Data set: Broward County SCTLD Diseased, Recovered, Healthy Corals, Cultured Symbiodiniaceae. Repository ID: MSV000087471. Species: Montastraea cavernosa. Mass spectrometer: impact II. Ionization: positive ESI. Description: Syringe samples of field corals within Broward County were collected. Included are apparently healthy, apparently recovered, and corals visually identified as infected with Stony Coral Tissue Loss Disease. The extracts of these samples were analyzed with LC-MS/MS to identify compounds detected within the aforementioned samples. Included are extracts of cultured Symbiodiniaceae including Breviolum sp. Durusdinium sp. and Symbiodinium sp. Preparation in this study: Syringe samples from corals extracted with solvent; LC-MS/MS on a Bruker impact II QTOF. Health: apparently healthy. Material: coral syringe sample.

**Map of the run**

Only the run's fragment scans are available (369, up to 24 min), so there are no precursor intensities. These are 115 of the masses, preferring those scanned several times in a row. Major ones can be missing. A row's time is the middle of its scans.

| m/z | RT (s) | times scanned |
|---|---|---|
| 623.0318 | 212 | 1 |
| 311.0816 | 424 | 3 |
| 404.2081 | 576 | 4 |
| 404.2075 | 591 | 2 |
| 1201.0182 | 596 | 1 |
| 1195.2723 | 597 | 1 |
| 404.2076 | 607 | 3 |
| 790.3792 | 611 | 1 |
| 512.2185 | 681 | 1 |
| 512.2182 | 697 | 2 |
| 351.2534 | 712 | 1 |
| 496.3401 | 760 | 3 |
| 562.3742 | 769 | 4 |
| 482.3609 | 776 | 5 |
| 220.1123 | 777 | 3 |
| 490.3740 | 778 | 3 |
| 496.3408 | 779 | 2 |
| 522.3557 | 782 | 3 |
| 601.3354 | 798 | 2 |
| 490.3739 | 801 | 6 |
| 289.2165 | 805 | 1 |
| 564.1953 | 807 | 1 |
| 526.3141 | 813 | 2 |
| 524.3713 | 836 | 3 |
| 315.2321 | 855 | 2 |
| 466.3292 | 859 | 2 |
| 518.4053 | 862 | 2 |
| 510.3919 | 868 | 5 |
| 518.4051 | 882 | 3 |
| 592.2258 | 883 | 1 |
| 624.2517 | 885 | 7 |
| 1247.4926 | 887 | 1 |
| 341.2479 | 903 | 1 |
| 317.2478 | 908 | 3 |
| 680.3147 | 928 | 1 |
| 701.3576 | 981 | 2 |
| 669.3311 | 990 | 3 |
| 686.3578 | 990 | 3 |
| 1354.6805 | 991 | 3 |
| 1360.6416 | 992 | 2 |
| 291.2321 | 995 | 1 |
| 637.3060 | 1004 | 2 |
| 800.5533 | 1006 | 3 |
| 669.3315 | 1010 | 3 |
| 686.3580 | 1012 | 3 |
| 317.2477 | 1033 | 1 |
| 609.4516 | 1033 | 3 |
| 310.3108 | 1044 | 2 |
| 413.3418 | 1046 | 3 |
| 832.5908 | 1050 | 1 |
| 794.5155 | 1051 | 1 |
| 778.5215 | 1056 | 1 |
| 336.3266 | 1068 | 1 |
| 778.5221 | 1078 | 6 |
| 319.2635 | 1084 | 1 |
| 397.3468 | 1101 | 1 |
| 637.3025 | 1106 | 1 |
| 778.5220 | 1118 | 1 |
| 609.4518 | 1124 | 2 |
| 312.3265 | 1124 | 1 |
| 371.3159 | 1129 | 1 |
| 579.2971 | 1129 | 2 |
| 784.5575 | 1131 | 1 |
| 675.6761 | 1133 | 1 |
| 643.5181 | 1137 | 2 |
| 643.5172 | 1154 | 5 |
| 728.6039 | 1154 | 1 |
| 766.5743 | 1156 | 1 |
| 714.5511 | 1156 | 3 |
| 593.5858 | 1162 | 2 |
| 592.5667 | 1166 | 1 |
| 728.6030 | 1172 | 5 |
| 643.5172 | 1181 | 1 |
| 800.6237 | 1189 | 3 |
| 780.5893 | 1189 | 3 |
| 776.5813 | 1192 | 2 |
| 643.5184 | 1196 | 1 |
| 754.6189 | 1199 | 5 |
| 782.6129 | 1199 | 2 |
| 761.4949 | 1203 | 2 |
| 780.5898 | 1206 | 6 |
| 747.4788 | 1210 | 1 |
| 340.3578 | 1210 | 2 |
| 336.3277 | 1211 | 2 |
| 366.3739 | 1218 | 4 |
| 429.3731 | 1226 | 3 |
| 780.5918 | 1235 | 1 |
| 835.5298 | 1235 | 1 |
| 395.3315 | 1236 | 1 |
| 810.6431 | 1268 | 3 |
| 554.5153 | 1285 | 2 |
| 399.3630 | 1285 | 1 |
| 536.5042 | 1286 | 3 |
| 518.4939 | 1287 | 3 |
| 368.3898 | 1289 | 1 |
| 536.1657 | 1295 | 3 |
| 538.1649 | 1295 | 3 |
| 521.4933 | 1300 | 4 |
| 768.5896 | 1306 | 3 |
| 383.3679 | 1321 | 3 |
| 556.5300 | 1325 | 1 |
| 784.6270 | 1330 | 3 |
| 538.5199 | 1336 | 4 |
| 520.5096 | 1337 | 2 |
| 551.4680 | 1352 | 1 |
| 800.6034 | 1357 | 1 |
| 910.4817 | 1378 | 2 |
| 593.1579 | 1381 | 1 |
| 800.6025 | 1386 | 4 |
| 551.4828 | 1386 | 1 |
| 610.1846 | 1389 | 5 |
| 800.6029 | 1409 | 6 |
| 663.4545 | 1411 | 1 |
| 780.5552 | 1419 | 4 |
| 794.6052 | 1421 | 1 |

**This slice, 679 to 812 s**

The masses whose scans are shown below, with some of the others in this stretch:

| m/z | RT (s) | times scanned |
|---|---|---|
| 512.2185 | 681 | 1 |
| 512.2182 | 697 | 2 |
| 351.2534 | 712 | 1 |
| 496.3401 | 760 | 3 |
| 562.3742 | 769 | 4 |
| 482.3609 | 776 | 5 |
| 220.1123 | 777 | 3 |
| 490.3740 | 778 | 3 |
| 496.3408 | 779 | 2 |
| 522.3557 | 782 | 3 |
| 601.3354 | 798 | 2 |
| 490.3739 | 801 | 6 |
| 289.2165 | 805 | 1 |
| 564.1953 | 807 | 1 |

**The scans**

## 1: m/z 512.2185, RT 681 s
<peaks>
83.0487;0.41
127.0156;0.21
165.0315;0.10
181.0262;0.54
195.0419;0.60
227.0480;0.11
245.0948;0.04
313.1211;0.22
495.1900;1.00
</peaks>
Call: Losses from the precursor: NH3 to 495.1900. Candidate ion formulas, none certain: C21H40NO9P2+ 0.67. Assuming C21H40NO9P2+: assigned ions: 495.1900 C21H37O9P2+, 313.1211 C15H22O5P+, 245.0948 C18H13O+, 195.0419 C6H12O5P+, 181.0262 C5H10O5P+, 165.0315 C5H10O4P+, 127.0156 C2H8O4P+, 83.0487 C5H7O+.

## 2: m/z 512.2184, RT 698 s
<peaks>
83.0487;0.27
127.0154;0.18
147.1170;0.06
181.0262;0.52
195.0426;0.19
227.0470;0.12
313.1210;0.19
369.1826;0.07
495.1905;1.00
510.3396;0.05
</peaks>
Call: Losses from the precursor: NH3 to 495.1905. Fragments with one fitting formula: 147.1170 C11H15+. Candidate ion formulas, none certain: C25H35N3NaO5S+ 0.12.

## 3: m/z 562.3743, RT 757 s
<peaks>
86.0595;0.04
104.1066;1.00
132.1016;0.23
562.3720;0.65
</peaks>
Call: Tentatively LDGCC 22:6, CCC=CCC=CCC=CCC=CCC=CCC=CCCC(=O)OCC(O)COC(OCC[N+](C)(C)C)C(=O)[O-] or a related isomer (C32H51NO7, [M+H]+). (p = 0.68).
Peak assignments:
- 562.3720 = C32H52NO7+ (precursor)
- 132.1016 = C6H14NO2+
- 104.1066 = C5H14NO+
- 86.0595 = C4H8NO+

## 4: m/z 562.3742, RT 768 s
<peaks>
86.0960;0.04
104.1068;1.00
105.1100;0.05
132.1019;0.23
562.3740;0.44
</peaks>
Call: Tentatively LDGCC 22:6, CCC=CCC=CCC=CCC=CCC=CCC=CCCC(=O)OCC(O)COC(OCC[N+](C)(C)C)C(=O)[O-] or a related isomer (C32H51NO7, [M+H]+). (p = 0.67).
Peak assignments:
- 562.3740 = C32H52NO7+ (precursor)
- 132.1019 = C6H14NO2+
- 104.1068 = C5H14NO+
- 86.0960 = C5H12N+

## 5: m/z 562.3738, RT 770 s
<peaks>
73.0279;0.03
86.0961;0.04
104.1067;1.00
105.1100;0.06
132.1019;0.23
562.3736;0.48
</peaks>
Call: Tentatively LDGCC 22:6, CCC=CCC=CCC=CCC=CCC=CCC=CCCC(=O)OCC(O)COC(OCC[N+](C)(C)C)C(=O)[O-] or a related isomer (C32H51NO7, [M+H]+). (p = 0.66). Class: Glycerolipids.
Peak assignments:
- 562.3736 = C32H52NO7+ (precursor)
- 132.1019 = C6H14NO2+
- 104.1067 = C5H14NO+

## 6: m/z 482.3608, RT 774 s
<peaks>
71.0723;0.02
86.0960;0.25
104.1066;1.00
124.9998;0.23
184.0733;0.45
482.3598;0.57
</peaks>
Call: Likely the lipid LPC O-16:0 (C24H52NO6P, [M+H]+). (p = 0.84).
Peak assignments:
- 482.3598 = C24H53NO6P+ (precursor)
- 184.0733 = C5H15NO4P+
- 124.9998 = C2H6O4P+
- 104.1066 = C5H14NO+
- 86.0960 = C5H12N+

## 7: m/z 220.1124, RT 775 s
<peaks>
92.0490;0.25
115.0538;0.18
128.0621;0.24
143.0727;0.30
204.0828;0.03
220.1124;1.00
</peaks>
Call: Likely N-phenyl-2H-naphthalen-1-imine, C1=Cc2ccccc2C(=Nc2ccccc2)C1 (C16H13N, [M+H]+). (p = 0.72). Class: Naphthalenes.
Candidates for C16H13N [M+H]+, with the chance of each:
- N-phenyl-2H-naphthalen-1-imine, C1=Cc2ccccc2C(=Nc2ccccc2)C1: 0.72
- N-phenyl-1H-naphthalen-2-imine, C1=Cc2ccccc2CC1=Nc1ccccc1: 0.06
- none of these: 0.22
Peak assignments:
- 220.1124 = C16H14N+ (precursor)
- 143.0727 = C10H9N+•
- 128.0621 = C10H8+•
- 115.0538 = C9H7+
- 92.0490 = C6H6N+

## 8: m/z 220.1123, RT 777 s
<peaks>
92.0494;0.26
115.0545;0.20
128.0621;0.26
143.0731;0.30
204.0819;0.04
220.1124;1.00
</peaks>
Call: Likely N-phenyl-2H-naphthalen-1-imine, C1=Cc2ccccc2C(=Nc2ccccc2)C1 (C16H13N, [M+H]+). (p = 0.72).
Candidates for C16H13N [M+H]+, with the chance of each:
- N-phenyl-2H-naphthalen-1-imine, C1=Cc2ccccc2C(=Nc2ccccc2)C1: 0.72
- N-phenyl-1H-naphthalen-2-imine, C1=Cc2ccccc2CC1=Nc1ccccc1: 0.06
- none of these: 0.22
Peak assignments:
- 220.1124 = C16H14N+ (precursor)
- 143.0731 = C10H9N+•
- 128.0621 = C10H8+•
- 115.0545 = C9H7+
- 92.0494 = C6H6N+

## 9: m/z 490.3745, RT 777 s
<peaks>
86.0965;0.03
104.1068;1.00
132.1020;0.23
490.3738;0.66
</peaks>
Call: [M+H]+ of C26H51NO7; probably LDGCC 16:0, CCCCCCCCCCCCCCCC(=O)OCC(O)COC(OCC[N+](C)(C)C)C(=O)[O-] or a near isomer. (p = 0.84).
Peak assignments:
- 490.3738 = C26H52NO7+ (precursor)
- 132.1020 = C6H14NO2+
- 104.1068 = C5H14NO+

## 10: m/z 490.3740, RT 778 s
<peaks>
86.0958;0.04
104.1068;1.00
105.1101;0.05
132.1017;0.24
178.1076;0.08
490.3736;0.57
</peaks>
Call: [M+H]+ of C26H51NO7; probably LDGCC 16:0, CCCCCCCCCCCCCCCC(=O)OCC(O)COC(OCC[N+](C)(C)C)C(=O)[O-] or a near isomer. (p = 0.84).
Peak assignments:
- 490.3736 = C26H52NO7+ (precursor)
- 178.1076 = C7H16NO4+
- 132.1017 = C6H14NO2+
- 104.1068 = C5H14NO+
- 86.0958 = C5H12N+

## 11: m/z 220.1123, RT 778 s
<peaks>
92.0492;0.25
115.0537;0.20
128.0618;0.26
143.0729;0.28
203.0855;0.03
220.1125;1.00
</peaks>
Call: The ion is C16H14N+. (p = 1.00). Class: Naphthalenes.
Peak assignments:
- 220.1125 = C16H14N+ (precursor)
- 203.0855 = C16H11+ loss of NH3
- 143.0729 = C10H9N+•
- 128.0618 = C10H8+•
- 115.0537 = C9H7+
- 92.0492 = C6H6N+

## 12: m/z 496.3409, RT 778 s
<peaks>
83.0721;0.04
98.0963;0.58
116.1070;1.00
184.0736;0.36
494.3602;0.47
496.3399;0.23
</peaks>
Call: The ion is C24H51NO7P+. (p = 0.92). Class: Glycerophospholipids. A better scan would help confirm this.
Peak assignments:
- 496.3399 = C24H51NO7P+ (precursor)
- 184.0736 = C5H15NO4P+
- 116.1070 = C6H14NO+
- 98.0963 = C6H12N+

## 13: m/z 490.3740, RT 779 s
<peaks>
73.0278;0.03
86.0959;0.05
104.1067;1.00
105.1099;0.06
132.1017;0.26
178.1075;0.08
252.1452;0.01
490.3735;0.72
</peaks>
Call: [M+H]+ of C26H51NO7; probably LDGCC 16:0, CCCCCCCCCCCCCCCC(=O)OCC(O)COC(OCC[N+](C)(C)C)C(=O)[O-] or a near isomer. (p = 0.83).
Peak assignments:
- 490.3735 = C26H52NO7+ (precursor)
- 178.1075 = C7H16NO4+
- 132.1017 = C6H14NO2+
- 104.1067 = C5H14NO+
- 86.0959 = C5H12N+

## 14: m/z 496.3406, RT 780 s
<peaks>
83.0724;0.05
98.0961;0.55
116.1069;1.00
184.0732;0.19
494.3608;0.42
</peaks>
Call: The ion is C24H51NO7P+. (p = 0.91). Class: Glycerophospholipids. A better scan would help confirm this.
Peak assignments:
- 184.0732 = C5H15NO4P+
- 116.1069 = C6H14NO+
- 98.0961 = C6H12N+

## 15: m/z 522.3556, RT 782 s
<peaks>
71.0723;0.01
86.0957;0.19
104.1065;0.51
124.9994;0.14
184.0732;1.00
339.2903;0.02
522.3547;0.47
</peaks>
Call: Fragments are those of a lysophosphatidylcholine. Mass fits LPC 18:1, C26H52NO7P, as [M+H]+. The chain is known only by its carbons and double bonds.
Peak assignments:
- 522.3547 = C26H53NO7P+ (precursor)
- 184.0732 = C5H15NO4P+
- 124.9994 = C2H6O4P+
- 104.1065 = C5H14NO+
- 86.0957 = C5H12N+

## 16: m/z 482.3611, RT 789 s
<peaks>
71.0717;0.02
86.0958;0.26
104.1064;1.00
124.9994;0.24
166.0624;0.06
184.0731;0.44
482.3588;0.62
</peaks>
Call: Likely the lipid LPC O-16:0 (C24H52NO6P, [M+H]+). (p = 0.84).
Peak assignments:
- 482.3588 = C24H53NO6P+ (precursor)
- 184.0731 = C5H15NO4P+
- 166.0624 = C5H13NO3P+
- 124.9994 = C2H6O4P+
- 104.1064 = C5H14NO+
- 86.0958 = C5H12N+

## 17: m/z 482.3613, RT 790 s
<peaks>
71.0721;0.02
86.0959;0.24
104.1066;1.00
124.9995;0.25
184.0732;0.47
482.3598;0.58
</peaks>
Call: Likely the lipid LPC O-16:0 (C24H52NO6P, [M+H]+). (p = 0.84).
Peak assignments:
- 482.3598 = C24H53NO6P+ (precursor)
- 184.0732 = C5H15NO4P+
- 124.9995 = C2H6O4P+
- 104.1066 = C5H14NO+
- 86.0959 = C5H12N+

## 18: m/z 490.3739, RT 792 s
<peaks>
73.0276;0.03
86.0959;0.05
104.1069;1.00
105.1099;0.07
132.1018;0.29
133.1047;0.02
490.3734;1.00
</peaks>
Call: [M+H]+ of C26H51NO7; probably LDGCC 16:0, CCCCCCCCCCCCCCCC(=O)OCC(O)COC(OCC[N+](C)(C)C)C(=O)[O-] or a near isomer. (p = 0.84).
Peak assignments:
- 490.3734 = C26H52NO7+ (precursor)
- 132.1018 = C6H14NO2+
- 104.1069 = C5H14NO+
- 86.0959 = C5H12N+

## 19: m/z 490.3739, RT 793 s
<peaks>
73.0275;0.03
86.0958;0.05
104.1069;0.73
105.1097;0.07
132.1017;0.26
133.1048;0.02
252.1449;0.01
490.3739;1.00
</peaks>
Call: [M+H]+ of C26H51NO7; probably LDGCC 16:0, CCCCCCCCCCCCCCCC(=O)OCC(O)COC(OCC[N+](C)(C)C)C(=O)[O-] or a near isomer. (p = 0.83).
Peak assignments:
- 490.3739 = C26H52NO7+ (precursor)
- 132.1017 = C6H14NO2+
- 104.1069 = C5H14NO+
- 86.0958 = C5H12N+
- 73.0275 = C3H5O2+

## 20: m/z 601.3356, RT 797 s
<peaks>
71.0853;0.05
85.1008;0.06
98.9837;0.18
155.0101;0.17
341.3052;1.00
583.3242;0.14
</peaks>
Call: Likely the lipid LPI 18:0 (C27H53O12P, [M+H]+). (p = 0.85).
Peak assignments:
- 583.3242 = C27H52O11P+ loss of H2O
- 341.3052 = C21H41O3+
- 155.0101 = C3H8O5P+
- 98.9837 = H4O4P+
- 85.1008 = C6H13+
- 71.0853 = C5H11+

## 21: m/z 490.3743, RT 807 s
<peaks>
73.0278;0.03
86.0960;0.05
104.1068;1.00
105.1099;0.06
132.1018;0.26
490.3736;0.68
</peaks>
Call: [M+H]+ of C26H51NO7; probably LDGCC 16:0, CCCCCCCCCCCCCCCC(=O)OCC(O)COC(OCC[N+](C)(C)C)C(=O)[O-] or a near isomer. (p = 0.84).
Peak assignments:
- 490.3736 = C26H52NO7+ (precursor)
- 132.1018 = C6H14NO2+
- 104.1068 = C5H14NO+
- 86.0960 = C5H12N+

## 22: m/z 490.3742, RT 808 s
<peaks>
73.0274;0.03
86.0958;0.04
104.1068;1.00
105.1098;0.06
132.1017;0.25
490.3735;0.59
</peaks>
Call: [M+H]+ of C26H51NO7; probably LDGCC 16:0, CCCCCCCCCCCCCCCC(=O)OCC(O)COC(OCC[N+](C)(C)C)C(=O)[O-] or a near isomer. (p = 0.84).
Peak assignments:
- 490.3735 = C26H52NO7+ (precursor)
- 132.1017 = C6H14NO2+
- 104.1068 = C5H14NO+
- 86.0958 = C5H12N+

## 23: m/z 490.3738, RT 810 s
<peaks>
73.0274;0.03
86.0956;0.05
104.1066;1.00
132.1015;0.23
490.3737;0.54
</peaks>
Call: [M+H]+ of C26H51NO7; probably LDGCC 16:0, CCCCCCCCCCCCCCCC(=O)OCC(O)COC(OCC[N+](C)(C)C)C(=O)[O-] or a near isomer. (p = 0.84).
Peak assignments:
- 490.3737 = C26H52NO7+ (precursor)
- 132.1015 = C6H14NO2+
- 104.1066 = C5H14NO+
- 86.0956 = C5H12N+

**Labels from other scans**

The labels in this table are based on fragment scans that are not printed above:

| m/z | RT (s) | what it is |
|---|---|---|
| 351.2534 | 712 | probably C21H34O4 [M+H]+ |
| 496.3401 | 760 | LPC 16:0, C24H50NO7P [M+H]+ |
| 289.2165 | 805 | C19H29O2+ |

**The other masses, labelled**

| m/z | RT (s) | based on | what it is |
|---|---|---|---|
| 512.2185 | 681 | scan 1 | unknown |
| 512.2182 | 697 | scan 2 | unknown |
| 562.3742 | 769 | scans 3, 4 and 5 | tentatively LDGCC 22:6 or an isomer, C32H51NO7 [M+H]+ |
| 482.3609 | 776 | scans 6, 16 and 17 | likely LPC O-16:0, C24H52NO6P [M+H]+ |
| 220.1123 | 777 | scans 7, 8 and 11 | likely N-phenyl-2H-naphthalen-1-imine, C16H13N [M+H]+ |
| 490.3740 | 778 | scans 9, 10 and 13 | likely LDGCC 16:0 or an isomer, C26H51NO7 [M+H]+ |
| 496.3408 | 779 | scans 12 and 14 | probably C24H51NO7P+ |
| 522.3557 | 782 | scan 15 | LPC 18:1, C26H52NO7P [M+H]+ |
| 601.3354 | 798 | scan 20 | likely LPI 18:0, C27H53O12P [M+H]+ |
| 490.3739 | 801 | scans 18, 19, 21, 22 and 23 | likely LDGCC 16:0 or an isomer, C26H51NO7 [M+H]+ |
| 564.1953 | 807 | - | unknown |